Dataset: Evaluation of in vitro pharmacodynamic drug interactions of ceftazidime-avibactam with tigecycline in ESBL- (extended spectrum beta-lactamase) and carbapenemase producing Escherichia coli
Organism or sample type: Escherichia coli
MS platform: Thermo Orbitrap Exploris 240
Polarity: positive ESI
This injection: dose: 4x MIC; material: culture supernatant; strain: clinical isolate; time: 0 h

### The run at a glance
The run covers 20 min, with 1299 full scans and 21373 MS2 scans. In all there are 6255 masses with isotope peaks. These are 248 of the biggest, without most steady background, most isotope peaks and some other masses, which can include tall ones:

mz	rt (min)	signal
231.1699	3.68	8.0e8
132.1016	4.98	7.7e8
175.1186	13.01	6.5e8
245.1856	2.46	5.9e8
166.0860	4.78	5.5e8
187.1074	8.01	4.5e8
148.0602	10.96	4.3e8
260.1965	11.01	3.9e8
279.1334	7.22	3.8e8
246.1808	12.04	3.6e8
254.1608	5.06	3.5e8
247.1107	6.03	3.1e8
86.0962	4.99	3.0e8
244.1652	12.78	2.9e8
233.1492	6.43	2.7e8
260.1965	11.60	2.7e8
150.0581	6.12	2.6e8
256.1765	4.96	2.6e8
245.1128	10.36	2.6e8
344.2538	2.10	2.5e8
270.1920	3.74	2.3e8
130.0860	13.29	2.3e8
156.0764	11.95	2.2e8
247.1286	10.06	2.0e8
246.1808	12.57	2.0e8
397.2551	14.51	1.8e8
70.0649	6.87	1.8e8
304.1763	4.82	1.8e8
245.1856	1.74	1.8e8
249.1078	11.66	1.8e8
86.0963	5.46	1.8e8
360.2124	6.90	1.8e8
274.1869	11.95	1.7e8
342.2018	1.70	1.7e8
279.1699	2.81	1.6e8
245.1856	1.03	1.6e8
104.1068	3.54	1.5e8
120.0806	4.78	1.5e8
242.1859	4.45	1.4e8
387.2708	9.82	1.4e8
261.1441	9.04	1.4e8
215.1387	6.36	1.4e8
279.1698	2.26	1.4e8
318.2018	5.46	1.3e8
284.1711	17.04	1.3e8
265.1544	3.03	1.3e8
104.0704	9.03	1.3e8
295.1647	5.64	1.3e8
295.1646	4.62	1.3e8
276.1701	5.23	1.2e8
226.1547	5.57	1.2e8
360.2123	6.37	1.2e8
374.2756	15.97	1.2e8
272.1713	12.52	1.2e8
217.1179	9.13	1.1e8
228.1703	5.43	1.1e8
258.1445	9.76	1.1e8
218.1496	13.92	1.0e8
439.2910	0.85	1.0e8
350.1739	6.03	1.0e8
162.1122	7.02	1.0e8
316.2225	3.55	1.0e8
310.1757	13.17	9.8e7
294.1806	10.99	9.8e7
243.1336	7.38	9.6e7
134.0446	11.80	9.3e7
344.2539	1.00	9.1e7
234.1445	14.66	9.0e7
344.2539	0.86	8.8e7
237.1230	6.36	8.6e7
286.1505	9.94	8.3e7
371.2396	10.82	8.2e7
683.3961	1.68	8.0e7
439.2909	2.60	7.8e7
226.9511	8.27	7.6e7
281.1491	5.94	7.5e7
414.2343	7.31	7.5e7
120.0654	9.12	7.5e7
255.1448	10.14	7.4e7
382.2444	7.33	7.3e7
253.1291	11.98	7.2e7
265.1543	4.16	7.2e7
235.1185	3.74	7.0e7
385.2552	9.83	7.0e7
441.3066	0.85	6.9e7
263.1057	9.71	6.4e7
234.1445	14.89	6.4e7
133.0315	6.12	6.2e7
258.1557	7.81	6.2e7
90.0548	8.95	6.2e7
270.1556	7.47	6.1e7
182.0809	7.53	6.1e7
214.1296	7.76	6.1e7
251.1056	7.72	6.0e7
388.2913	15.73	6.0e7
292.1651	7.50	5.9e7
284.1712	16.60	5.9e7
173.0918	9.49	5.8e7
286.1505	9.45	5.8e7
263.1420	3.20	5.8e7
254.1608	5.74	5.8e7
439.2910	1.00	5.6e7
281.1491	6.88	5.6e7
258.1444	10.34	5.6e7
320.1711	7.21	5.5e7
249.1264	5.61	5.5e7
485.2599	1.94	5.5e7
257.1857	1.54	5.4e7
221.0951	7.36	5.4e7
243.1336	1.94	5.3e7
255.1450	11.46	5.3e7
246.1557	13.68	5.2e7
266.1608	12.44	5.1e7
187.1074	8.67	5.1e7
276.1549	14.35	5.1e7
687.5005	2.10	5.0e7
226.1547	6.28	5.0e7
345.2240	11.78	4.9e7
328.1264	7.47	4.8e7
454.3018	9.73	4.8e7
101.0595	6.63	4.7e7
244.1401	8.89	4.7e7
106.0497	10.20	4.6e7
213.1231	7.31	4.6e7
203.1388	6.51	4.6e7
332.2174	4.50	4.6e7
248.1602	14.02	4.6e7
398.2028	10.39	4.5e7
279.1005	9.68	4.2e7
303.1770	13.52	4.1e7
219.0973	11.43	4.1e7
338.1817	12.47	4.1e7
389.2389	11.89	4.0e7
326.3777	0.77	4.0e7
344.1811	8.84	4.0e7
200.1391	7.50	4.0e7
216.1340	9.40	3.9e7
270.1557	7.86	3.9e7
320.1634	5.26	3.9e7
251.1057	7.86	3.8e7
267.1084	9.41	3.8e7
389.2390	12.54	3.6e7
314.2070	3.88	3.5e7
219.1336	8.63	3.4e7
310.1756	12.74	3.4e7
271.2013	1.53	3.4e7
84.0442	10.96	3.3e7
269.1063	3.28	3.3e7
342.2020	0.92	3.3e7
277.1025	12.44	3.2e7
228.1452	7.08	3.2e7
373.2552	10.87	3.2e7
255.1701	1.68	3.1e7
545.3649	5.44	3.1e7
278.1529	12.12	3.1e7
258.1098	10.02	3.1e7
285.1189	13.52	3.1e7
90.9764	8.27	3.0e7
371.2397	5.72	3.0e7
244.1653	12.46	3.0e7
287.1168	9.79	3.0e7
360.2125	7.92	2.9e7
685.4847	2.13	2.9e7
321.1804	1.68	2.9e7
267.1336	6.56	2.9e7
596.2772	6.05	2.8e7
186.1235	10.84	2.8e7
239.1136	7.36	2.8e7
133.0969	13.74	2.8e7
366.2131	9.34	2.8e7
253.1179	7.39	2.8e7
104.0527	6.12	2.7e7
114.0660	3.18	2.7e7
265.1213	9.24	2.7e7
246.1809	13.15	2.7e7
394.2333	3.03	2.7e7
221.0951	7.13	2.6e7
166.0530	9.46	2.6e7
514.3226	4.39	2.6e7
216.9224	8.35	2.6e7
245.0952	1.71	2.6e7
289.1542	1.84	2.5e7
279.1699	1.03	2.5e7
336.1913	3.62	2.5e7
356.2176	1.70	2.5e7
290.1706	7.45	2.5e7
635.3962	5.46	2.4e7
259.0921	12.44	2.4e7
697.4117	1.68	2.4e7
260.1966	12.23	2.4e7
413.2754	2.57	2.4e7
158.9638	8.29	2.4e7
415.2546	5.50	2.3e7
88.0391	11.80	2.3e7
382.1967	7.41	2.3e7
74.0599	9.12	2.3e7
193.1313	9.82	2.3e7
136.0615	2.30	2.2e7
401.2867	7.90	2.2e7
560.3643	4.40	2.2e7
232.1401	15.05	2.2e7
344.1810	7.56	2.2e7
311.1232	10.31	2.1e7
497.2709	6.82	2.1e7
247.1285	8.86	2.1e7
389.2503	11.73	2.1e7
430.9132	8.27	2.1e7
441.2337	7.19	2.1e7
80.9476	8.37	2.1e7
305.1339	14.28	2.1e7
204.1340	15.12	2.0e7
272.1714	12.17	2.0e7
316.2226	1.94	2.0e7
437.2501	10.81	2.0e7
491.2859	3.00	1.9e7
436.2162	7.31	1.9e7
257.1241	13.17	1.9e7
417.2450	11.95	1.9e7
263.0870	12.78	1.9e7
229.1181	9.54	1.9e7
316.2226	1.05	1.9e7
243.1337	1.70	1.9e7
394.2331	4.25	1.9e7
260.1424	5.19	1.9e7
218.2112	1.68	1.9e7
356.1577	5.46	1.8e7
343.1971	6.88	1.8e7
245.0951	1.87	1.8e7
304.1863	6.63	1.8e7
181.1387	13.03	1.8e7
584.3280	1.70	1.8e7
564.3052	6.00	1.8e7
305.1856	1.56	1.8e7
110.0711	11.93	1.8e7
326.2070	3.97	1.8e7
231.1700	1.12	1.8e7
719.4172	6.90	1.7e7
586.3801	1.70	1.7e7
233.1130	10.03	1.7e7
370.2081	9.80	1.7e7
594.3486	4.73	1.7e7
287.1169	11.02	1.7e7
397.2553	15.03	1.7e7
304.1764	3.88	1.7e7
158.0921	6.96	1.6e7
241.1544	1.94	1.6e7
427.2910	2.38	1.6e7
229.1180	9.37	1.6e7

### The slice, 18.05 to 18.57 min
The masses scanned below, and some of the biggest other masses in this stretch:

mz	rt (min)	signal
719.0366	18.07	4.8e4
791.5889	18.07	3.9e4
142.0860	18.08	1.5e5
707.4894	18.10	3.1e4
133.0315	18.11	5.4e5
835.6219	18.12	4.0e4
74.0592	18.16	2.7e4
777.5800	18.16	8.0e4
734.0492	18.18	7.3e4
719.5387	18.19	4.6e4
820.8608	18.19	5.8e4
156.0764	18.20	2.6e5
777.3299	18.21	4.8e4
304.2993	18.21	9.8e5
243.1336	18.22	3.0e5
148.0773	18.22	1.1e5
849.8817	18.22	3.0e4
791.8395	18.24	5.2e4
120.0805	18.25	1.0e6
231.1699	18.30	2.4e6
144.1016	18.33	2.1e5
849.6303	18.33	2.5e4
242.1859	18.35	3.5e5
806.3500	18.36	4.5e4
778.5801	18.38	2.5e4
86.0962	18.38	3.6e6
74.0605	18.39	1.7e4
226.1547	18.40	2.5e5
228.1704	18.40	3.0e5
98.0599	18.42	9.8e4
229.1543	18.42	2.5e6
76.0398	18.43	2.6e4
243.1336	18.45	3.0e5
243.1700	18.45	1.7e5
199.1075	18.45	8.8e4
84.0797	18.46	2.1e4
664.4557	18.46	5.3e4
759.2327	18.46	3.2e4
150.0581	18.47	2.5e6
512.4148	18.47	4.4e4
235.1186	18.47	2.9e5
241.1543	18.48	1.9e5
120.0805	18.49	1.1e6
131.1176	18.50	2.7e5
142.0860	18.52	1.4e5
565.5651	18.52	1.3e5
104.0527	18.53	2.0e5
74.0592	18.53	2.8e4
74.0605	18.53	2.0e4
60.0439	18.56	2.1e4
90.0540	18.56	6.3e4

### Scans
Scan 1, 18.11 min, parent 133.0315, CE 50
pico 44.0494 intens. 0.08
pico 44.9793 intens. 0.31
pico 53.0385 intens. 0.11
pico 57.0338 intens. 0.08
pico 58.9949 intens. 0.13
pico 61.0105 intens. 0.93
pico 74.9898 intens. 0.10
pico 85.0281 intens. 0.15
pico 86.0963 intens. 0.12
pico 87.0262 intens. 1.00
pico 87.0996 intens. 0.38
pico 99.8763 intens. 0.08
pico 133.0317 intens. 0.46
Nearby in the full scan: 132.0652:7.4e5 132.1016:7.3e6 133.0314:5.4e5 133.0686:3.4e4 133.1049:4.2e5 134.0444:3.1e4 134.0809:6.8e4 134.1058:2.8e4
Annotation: Losses from the precursor: CH2O2 to 87.0262, CH4S to 85.0281. Fragments with one fitting formula: 85.0281 C4H5O2+, 57.0338 C3H5O+, 53.0385 C4H5+.

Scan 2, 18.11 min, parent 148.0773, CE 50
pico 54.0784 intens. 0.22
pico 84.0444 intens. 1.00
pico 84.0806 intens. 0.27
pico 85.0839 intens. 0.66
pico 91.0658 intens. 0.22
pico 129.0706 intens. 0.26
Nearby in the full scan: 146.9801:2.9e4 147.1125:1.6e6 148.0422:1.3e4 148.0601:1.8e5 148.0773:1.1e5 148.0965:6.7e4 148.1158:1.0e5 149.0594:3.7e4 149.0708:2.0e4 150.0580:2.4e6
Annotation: Fragments with one fitting formula: 84.0806 C5H10N+. Possible markers: 84.0806 (lysine or pipecolate immonium). The spectrum may be mixed.

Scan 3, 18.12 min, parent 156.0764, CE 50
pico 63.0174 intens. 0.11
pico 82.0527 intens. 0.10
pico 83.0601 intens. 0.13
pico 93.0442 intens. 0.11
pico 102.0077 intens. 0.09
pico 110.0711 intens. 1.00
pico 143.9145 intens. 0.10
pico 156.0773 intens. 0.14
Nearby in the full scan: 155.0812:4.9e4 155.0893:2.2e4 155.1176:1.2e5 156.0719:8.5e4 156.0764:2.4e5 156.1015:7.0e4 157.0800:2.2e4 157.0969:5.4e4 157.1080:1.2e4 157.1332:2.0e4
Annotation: Fragments: 110.0711 C5H8N3+, 93.0442 C5H5N2+, 83.0601 C4H7N2+. Likely histidine, NC(Cc1c[nH]cn1)C(=O)O or a close isomer (C6H9N3O2, [M+H]+). (p = 0.72). Class: Carboxylic acids and derivatives.
Candidates for C6H9N3O2 [M+H]+, with the chance of each:
  histidine, NC(Cc1c[nH]cn1)C(=O)O (0.45)
  none of these (0.55)

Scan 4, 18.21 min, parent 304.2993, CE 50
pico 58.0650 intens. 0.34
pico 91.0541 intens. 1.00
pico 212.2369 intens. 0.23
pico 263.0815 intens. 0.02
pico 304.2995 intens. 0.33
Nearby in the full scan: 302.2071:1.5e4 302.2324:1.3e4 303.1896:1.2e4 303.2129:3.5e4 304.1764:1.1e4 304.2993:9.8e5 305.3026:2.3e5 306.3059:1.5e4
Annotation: Peaks explained: 91.0541 C7H7+, 58.0650 C3H8N+. [M]+ of C21H38N: Benzododecinium, CCCCCCCCCCCC[N+](C)(C)Cc1ccccc1, or an isomer much like it. (p = 0.97) Class: Benzene and substituted derivatives.

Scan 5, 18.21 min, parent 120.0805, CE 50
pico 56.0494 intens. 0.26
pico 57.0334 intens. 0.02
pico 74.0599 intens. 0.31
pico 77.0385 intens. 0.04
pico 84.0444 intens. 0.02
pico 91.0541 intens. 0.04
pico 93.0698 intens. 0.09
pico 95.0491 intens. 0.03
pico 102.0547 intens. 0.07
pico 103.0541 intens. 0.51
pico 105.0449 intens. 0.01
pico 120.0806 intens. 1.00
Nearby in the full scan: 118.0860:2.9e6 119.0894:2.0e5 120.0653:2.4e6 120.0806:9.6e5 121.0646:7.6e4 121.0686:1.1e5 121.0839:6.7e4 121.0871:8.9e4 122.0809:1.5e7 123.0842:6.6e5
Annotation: Fragments: 103.0541 C8H7+, 93.0698 C7H9+, 56.0494 C3H6N+. The ion is C8H10N+. Possibly formed in the source. (p = 1.00)

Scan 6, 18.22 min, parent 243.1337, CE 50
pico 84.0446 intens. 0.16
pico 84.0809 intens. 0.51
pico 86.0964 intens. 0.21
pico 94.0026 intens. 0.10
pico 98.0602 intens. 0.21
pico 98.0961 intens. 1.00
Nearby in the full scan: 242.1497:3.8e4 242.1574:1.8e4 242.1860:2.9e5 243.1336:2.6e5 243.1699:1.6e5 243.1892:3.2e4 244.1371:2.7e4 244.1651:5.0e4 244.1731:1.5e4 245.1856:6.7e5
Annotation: Peaks explained: 98.0961 C6H12N+, 98.0602 C5H8NO+, 84.0809 C5H10N+. The ion is C11H19N2O4+. (p = 0.99)

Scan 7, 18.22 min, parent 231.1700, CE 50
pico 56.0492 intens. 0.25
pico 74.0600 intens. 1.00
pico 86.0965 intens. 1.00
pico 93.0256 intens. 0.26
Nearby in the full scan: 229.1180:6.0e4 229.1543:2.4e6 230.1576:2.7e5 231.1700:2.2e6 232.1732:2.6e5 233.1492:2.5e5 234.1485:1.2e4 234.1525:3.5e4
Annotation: Fragment formulas: 86.0965 C5H12N+, 74.0600 C3H8NO+, 56.0492 C3H6N+. Likely formula C11H22N2O3 ([M+H]+, ion C11H23N2O3+). (p = 0.96) Class: Carboxylic acids and derivatives.

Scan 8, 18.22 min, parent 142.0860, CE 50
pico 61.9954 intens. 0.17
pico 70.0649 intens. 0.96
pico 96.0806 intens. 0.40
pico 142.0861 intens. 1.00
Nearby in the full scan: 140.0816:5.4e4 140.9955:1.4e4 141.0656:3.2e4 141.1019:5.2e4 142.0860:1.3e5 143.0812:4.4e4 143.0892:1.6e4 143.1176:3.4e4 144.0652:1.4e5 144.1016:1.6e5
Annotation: Fragment formulas: 96.0806 C6H10N+, 70.0649 C4H8N+. The ion is C7H12NO2+. (p = 0.99)

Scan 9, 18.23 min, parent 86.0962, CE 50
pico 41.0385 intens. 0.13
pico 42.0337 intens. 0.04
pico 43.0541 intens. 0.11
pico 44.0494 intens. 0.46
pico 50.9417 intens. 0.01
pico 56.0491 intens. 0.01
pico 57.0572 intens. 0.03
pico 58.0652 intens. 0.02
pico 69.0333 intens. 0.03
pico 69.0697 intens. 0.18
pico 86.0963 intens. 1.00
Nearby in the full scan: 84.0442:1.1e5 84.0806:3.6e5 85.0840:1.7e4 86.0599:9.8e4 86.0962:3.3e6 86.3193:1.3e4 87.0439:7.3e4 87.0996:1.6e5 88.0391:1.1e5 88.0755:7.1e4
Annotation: Fragments: 69.0697 C5H9+, 44.0494 C2H6N+, 41.0385 C3H5+. The ion is C5H12N+. Possibly formed in the source. (p = 1.00)

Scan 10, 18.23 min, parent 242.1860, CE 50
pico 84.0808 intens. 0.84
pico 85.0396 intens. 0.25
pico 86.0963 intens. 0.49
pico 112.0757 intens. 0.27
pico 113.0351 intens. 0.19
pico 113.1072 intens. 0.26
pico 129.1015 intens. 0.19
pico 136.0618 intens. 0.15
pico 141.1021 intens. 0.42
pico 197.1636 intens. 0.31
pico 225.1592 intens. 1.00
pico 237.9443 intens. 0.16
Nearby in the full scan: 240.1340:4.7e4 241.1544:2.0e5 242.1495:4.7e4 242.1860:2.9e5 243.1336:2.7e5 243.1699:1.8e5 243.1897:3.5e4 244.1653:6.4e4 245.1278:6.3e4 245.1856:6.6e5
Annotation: Fragments: 225.1592 C12H21N2O2+, 141.1021 C7H13N2O+, 113.1072 C6H13N2+, 112.0757 C6H10NO+, 86.0963 C5H12N+, 84.0808 C5H10N+. Likely formula C12H23N3O2 ([M+H]+, ion C12H24N3O2+). (p = 0.73).
Candidates for C12H23N3O2 [M+H]+, with the chance of each:
  3-(4-aminobutyl)-6-(2-methylpropyl)piperazine-2,5-dione, CC(C)CC1NC(=O)C(CCCCN)NC1=O (0.23)
  3-(4-aminobutyl)-6-[(2S)-butan-2-yl]piperazine-2,5-dione, CCC(C)C1NC(=O)C(CCCCN)NC1=O (in silico) (0.04)
  none of these (0.73)

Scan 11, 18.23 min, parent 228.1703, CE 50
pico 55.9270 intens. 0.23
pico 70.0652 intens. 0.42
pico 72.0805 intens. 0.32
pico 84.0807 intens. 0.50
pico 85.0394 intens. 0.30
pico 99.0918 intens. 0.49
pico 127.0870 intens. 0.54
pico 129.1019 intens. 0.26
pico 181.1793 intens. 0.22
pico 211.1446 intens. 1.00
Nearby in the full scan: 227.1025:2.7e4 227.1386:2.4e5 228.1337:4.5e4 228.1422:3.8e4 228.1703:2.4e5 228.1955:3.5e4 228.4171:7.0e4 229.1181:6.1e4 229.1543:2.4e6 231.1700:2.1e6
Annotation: Fragments: 211.1446 C11H19N2O2+, 127.0870 C6H11N2O+. The ion is C11H22N3O2+. (p = 0.97)

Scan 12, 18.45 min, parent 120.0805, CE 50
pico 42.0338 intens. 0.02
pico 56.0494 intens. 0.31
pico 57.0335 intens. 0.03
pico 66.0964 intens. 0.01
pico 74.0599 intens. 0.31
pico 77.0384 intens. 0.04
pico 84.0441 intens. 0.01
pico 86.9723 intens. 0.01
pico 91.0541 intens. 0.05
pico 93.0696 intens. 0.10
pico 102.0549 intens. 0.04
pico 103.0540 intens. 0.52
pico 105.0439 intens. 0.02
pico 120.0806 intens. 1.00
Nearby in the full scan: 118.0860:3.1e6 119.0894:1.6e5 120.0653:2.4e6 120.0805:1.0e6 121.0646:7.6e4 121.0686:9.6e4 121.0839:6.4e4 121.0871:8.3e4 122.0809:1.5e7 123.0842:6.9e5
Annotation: Fragments: 103.0540 C8H7+, 93.0696 C7H9+, 91.0541 C7H7+, 77.0384 C6H5+, 56.0494 C3H6N+. The ion is C8H10N+. Possibly formed in the source. (p = 1.00)

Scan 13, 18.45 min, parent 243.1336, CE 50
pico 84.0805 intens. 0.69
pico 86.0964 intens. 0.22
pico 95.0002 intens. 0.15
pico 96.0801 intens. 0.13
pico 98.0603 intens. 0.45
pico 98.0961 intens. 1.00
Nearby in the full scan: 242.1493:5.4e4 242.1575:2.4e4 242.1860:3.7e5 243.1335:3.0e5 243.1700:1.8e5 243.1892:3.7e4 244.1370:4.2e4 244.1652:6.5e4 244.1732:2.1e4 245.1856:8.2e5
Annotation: Assigned ions: 98.0961 C6H12N+, 84.0805 C5H10N+. The ion is C11H19N2O4+. (p = 0.99)

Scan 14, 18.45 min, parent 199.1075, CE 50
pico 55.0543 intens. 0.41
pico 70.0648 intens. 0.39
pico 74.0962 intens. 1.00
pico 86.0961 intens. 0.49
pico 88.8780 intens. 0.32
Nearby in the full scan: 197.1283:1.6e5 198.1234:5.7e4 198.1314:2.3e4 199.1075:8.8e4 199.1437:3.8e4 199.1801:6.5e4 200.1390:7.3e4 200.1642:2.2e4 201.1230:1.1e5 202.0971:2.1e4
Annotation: The ion is C9H15N2O3+. (p = 0.98)

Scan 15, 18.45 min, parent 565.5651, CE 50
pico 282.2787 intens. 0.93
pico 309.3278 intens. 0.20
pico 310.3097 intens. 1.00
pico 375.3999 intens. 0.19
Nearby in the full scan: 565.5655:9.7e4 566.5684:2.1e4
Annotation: Peaks explained: 310.3097 C20H40NO+, 282.2787 C18H36NO+. Likely formula C36H72N2O2 ([M+H]+, ion C36H73N2O2+). (p = 0.99)

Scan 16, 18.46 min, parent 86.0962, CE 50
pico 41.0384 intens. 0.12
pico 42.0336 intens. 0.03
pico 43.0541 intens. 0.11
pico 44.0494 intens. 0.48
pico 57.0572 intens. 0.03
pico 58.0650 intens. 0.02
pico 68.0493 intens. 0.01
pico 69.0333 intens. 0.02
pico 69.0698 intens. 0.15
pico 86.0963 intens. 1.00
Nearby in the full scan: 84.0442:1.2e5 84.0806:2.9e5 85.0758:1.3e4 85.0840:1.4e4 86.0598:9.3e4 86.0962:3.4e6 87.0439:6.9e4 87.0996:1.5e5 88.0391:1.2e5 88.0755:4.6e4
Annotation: Peaks explained: 69.0698 C5H9+, 44.0494 C2H6N+, 43.0541 C3H7+, 42.0336 C2H4N+, 41.0384 C3H5+. The ion is C5H12N+. Possibly formed in the source. (p = 1.00)

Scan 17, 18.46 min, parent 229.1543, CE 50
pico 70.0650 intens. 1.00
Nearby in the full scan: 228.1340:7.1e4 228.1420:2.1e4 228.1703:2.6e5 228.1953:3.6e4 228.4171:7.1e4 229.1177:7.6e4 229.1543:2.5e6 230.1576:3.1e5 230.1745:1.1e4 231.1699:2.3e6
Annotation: The ion is C11H21N2O3+. (p = 0.95).
Candidates for C11H20N2O3 [M+H]+, with the chance of each:
  Pro-ile, CCC(C)C(NC(=O)C1CCCN1)C(=O)O (0.12)
  none of these (0.88)

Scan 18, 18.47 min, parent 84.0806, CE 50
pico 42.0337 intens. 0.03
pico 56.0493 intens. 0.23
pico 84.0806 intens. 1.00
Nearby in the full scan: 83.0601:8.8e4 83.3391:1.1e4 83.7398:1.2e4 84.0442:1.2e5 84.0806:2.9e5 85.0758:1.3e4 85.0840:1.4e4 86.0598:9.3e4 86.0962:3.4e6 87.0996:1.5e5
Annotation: Assigned ions: 56.0493 C3H6N+, 42.0337 C2H4N+. The ion is C5H10N+. Possibly formed in the source. (p = 1.00)

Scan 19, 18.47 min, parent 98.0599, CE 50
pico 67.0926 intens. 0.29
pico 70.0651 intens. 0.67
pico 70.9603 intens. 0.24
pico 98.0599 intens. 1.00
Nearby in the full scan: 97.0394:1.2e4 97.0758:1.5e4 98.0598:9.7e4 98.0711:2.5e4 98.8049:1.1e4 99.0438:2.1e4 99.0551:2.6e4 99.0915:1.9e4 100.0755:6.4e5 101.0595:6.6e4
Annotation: The ion is C5H8NO+. (p = 1.00).
Candidates for C5H9NO2 [M+H-H2O]+, with the chance of each:
  Proline, O=C(O)C1CCCN1 (0.14)
  none of these (0.86)

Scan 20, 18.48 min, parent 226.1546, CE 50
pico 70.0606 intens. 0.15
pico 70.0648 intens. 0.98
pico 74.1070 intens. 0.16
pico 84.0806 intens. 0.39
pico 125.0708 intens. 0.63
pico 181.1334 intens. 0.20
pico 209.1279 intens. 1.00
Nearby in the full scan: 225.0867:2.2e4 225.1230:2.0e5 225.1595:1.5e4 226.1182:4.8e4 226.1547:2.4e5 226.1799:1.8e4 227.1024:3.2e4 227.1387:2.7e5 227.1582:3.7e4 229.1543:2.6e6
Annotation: Fragment formulas: 209.1279 C11H17N2O2+, 181.1334 C10H17N2O+, 125.0708 C6H9N2O+, 84.0806 C5H10N+, 70.0648 C4H8N+. Likely formula C11H19N3O2 ([M+H]+, ion C11H20N3O2+). (p = 0.78).
Candidates for C11H19N3O2 [M+H]+, with the chance of each:
  NCCCCC1NC(=O)C2CCCN2C1=O (0.11)
  none of these (0.89)

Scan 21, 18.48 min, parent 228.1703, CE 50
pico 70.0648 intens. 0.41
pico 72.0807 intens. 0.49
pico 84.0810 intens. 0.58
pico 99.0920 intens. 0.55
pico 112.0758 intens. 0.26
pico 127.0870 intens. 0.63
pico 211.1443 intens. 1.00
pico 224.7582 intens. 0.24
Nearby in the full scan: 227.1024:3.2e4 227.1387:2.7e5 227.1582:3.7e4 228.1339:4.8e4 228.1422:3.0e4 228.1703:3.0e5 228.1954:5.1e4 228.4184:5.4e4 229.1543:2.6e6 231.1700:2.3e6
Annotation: Assigned ions: 211.1443 C11H19N2O2+, 127.0870 C6H11N2O+, 99.0920 C5H11N2+, 84.0810 C5H10N+, 72.0807 C4H10N+, 70.0648 C4H8N+. The ion is C11H22N3O2+. (p = 0.97)

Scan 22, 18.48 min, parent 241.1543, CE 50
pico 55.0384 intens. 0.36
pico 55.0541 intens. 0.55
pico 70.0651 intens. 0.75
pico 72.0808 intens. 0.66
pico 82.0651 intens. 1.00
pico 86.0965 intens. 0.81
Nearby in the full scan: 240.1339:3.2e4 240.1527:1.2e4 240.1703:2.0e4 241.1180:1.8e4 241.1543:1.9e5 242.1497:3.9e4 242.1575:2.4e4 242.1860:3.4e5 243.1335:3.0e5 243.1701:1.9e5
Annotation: The ion is C12H21N2O3+. (p = 1.00)

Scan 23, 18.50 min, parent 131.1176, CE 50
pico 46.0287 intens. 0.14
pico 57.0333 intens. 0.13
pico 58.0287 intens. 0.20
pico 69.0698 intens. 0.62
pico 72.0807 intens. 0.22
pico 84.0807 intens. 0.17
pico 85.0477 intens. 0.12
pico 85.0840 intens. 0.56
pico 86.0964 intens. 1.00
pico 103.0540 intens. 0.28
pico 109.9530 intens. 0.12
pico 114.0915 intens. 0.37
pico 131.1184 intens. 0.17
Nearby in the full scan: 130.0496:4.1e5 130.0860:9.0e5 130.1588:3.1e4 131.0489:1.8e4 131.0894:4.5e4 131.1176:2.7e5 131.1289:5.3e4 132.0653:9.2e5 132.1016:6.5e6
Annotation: Fragments: 86.0964 C5H12N+, 69.0698 C5H9+. Likely formula C6H14N2O ([M+H]+, ion C6H15N2O+). (p = 0.97).
Candidates for C6H14N2O [M+H]+, with the chance of each:
  N-(5-aminopentyl)formamide, NCCCCCNC=O (0.45)
  none of these (0.55)

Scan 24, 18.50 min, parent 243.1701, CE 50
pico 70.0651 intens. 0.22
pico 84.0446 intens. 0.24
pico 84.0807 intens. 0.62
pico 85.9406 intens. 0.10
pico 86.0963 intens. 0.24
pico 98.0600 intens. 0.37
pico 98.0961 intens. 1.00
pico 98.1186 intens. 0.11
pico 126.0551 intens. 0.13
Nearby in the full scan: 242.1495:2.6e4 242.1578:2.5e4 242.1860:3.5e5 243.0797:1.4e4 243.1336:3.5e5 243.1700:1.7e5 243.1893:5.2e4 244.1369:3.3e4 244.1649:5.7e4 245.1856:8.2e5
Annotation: Fragments: 98.0961 C6H12N+, 98.0600 C5H8NO+, 86.0963 C5H12N+, 84.0807 C5H10N+. The ion is C12H23N2O3+. (p = 0.96)

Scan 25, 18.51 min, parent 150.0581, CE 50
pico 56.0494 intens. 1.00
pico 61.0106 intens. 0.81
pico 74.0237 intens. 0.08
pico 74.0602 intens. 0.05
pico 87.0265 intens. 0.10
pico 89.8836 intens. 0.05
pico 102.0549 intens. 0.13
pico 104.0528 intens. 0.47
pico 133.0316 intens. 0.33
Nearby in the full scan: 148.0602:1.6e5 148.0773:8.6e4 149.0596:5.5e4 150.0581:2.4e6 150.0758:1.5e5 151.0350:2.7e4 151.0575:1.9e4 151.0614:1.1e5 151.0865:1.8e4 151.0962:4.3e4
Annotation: Peaks explained: 61.0106 C2H5S+, 56.0494 C3H6N+. [M+H]+ of Methionine (C5H11NO2S); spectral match. CSCCC(N)C(=O)O

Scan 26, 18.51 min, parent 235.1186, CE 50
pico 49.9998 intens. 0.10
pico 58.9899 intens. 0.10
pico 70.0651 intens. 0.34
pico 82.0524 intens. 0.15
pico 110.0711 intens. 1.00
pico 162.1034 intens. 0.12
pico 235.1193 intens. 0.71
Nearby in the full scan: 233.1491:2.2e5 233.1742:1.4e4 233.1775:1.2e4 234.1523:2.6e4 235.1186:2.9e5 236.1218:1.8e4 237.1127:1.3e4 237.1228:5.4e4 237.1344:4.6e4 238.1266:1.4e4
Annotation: Peaks explained: 110.0711 C5H8N3+, 70.0651 C4H8N+. The ion is C11H15N4O2+. (p = 1.00) Class: Carboxylic acids and derivatives.

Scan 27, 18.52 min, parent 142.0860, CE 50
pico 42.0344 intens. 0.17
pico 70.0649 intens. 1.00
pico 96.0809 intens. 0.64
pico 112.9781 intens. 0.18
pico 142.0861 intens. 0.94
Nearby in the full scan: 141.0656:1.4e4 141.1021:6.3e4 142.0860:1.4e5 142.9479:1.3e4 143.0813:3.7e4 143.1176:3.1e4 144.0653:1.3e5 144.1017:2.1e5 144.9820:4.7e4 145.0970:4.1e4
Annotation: Fragments: 96.0809 C6H10N+, 70.0649 C4H8N+. The ion is C7H12NO2+. (p = 1.00)

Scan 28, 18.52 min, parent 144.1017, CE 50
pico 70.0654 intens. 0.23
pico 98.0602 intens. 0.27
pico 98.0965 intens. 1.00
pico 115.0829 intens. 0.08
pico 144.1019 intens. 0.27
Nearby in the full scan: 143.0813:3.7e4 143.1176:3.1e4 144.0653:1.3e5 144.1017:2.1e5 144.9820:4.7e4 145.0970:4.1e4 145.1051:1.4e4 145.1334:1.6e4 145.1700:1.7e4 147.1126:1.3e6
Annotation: The ion is C7H14NO2+. (p = 1.00)

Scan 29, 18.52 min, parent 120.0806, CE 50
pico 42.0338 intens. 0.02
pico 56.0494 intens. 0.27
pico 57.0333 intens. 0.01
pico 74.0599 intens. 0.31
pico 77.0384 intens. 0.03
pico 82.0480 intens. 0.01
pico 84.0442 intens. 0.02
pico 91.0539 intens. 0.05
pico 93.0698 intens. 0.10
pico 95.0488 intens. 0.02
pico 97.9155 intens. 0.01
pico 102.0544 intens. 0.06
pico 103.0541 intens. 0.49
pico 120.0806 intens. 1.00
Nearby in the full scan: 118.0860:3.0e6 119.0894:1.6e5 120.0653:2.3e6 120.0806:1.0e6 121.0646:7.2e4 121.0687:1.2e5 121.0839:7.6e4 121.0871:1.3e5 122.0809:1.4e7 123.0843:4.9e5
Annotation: Peaks explained: 103.0541 C8H7+, 93.0698 C7H9+, 91.0539 C7H7+, 77.0384 C6H5+, 56.0494 C3H6N+. The ion is C8H10N+. Possibly formed in the source. (p = 1.00)

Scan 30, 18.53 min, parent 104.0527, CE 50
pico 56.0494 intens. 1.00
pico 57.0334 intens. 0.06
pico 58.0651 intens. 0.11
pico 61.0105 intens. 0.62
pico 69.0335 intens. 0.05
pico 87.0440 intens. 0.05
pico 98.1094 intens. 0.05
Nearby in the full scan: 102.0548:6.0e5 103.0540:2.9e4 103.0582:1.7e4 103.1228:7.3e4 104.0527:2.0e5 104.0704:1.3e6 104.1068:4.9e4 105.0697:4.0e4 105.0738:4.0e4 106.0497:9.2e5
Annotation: Peaks explained: 61.0105 C2H5S+, 58.0651 C3H8N+, 56.0494 C3H6N+. The ion is C4H10NS+. Possibly formed in the source. (p = 1.00)

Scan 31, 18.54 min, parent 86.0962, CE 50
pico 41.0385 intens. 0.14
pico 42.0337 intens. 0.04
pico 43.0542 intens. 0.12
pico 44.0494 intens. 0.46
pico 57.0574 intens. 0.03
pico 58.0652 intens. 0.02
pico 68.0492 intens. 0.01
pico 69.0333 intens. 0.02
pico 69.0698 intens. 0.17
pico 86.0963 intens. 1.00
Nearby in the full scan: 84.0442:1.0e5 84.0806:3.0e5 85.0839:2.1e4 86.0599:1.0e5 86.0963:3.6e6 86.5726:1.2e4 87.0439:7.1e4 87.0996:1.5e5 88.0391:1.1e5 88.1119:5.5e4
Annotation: Assigned product ions: 69.0698 C5H9+, 44.0494 C2H6N+, 41.0385 C3H5+. The ion is C5H12N+. (p = 1.00)

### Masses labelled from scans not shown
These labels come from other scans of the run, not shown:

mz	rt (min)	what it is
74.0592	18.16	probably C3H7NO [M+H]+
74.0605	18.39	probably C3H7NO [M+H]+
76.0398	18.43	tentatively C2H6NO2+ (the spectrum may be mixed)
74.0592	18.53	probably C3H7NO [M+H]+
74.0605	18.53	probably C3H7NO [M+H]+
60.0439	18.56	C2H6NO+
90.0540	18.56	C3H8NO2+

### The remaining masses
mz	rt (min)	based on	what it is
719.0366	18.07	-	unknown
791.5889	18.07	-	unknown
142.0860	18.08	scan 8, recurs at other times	C7H12NO2+ (perhaps background, or a peak's tail)
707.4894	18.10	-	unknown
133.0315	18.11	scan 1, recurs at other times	unknown (perhaps background, or a peak's tail)
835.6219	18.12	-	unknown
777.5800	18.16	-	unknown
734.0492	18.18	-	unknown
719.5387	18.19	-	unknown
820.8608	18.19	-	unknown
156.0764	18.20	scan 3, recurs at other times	likely histidine or an isomer, C6H9N3O2 [M+H]+ (perhaps background, or a peak's tail)
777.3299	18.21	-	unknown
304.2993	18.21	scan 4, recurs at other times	Benzododecinium or an isomer, C21H38N [M]+, usually a lab contaminant (perhaps background, or a peak's tail)
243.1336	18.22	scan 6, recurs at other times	C11H19N2O4+ (perhaps background, or a peak's tail)
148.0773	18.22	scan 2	unknown
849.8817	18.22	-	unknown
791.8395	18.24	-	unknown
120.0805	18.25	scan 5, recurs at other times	C8H10N+ (perhaps background, or a peak's tail)
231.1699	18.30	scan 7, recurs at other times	probably C11H22N2O3 [M+H]+ (perhaps background, or a peak's tail)
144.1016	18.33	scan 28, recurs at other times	C7H14NO2+ (perhaps background, or a peak's tail)
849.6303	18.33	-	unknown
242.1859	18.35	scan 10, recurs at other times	probably C12H23N3O2 [M+H]+ (perhaps background, or a peak's tail)
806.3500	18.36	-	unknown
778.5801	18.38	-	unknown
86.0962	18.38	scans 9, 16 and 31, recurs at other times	C5H12N+ (perhaps background, or a peak's tail)
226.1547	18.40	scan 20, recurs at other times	probably C11H19N3O2 [M+H]+ (perhaps background, or a peak's tail)
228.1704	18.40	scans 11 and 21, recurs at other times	C11H22N3O2+ (perhaps background, or a peak's tail)
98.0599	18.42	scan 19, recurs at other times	C5H8NO+ (perhaps background, or a peak's tail)
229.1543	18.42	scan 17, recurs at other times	C11H21N2O3+ (perhaps background, or a peak's tail)
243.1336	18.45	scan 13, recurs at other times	C11H19N2O4+ (perhaps background, or a peak's tail)
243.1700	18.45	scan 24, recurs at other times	C12H23N2O3+ (perhaps background, or a peak's tail)
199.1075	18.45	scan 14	C9H15N2O3+
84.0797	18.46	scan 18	C5H10N+
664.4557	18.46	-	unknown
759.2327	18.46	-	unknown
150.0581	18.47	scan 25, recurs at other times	putatively Methionine, C5H11NO2S [M+H]+ (perhaps background, or a peak's tail)
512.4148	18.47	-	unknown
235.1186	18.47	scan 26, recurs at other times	C11H15N4O2+ (perhaps background, or a peak's tail)
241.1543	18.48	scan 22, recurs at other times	C12H21N2O3+ (perhaps background, or a peak's tail)
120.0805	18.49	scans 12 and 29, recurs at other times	C8H10N+ (perhaps background, or a peak's tail)
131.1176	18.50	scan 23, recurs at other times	probably C6H14N2O [M+H]+ (perhaps background, or a peak's tail)
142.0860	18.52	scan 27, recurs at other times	C7H12NO2+ (perhaps background, or a peak's tail)
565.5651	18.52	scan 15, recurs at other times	probably C36H72N2O2 [M+H]+ (perhaps background, or a peak's tail)
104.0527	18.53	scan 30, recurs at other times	C4H10NS+ (perhaps background, or a peak's tail)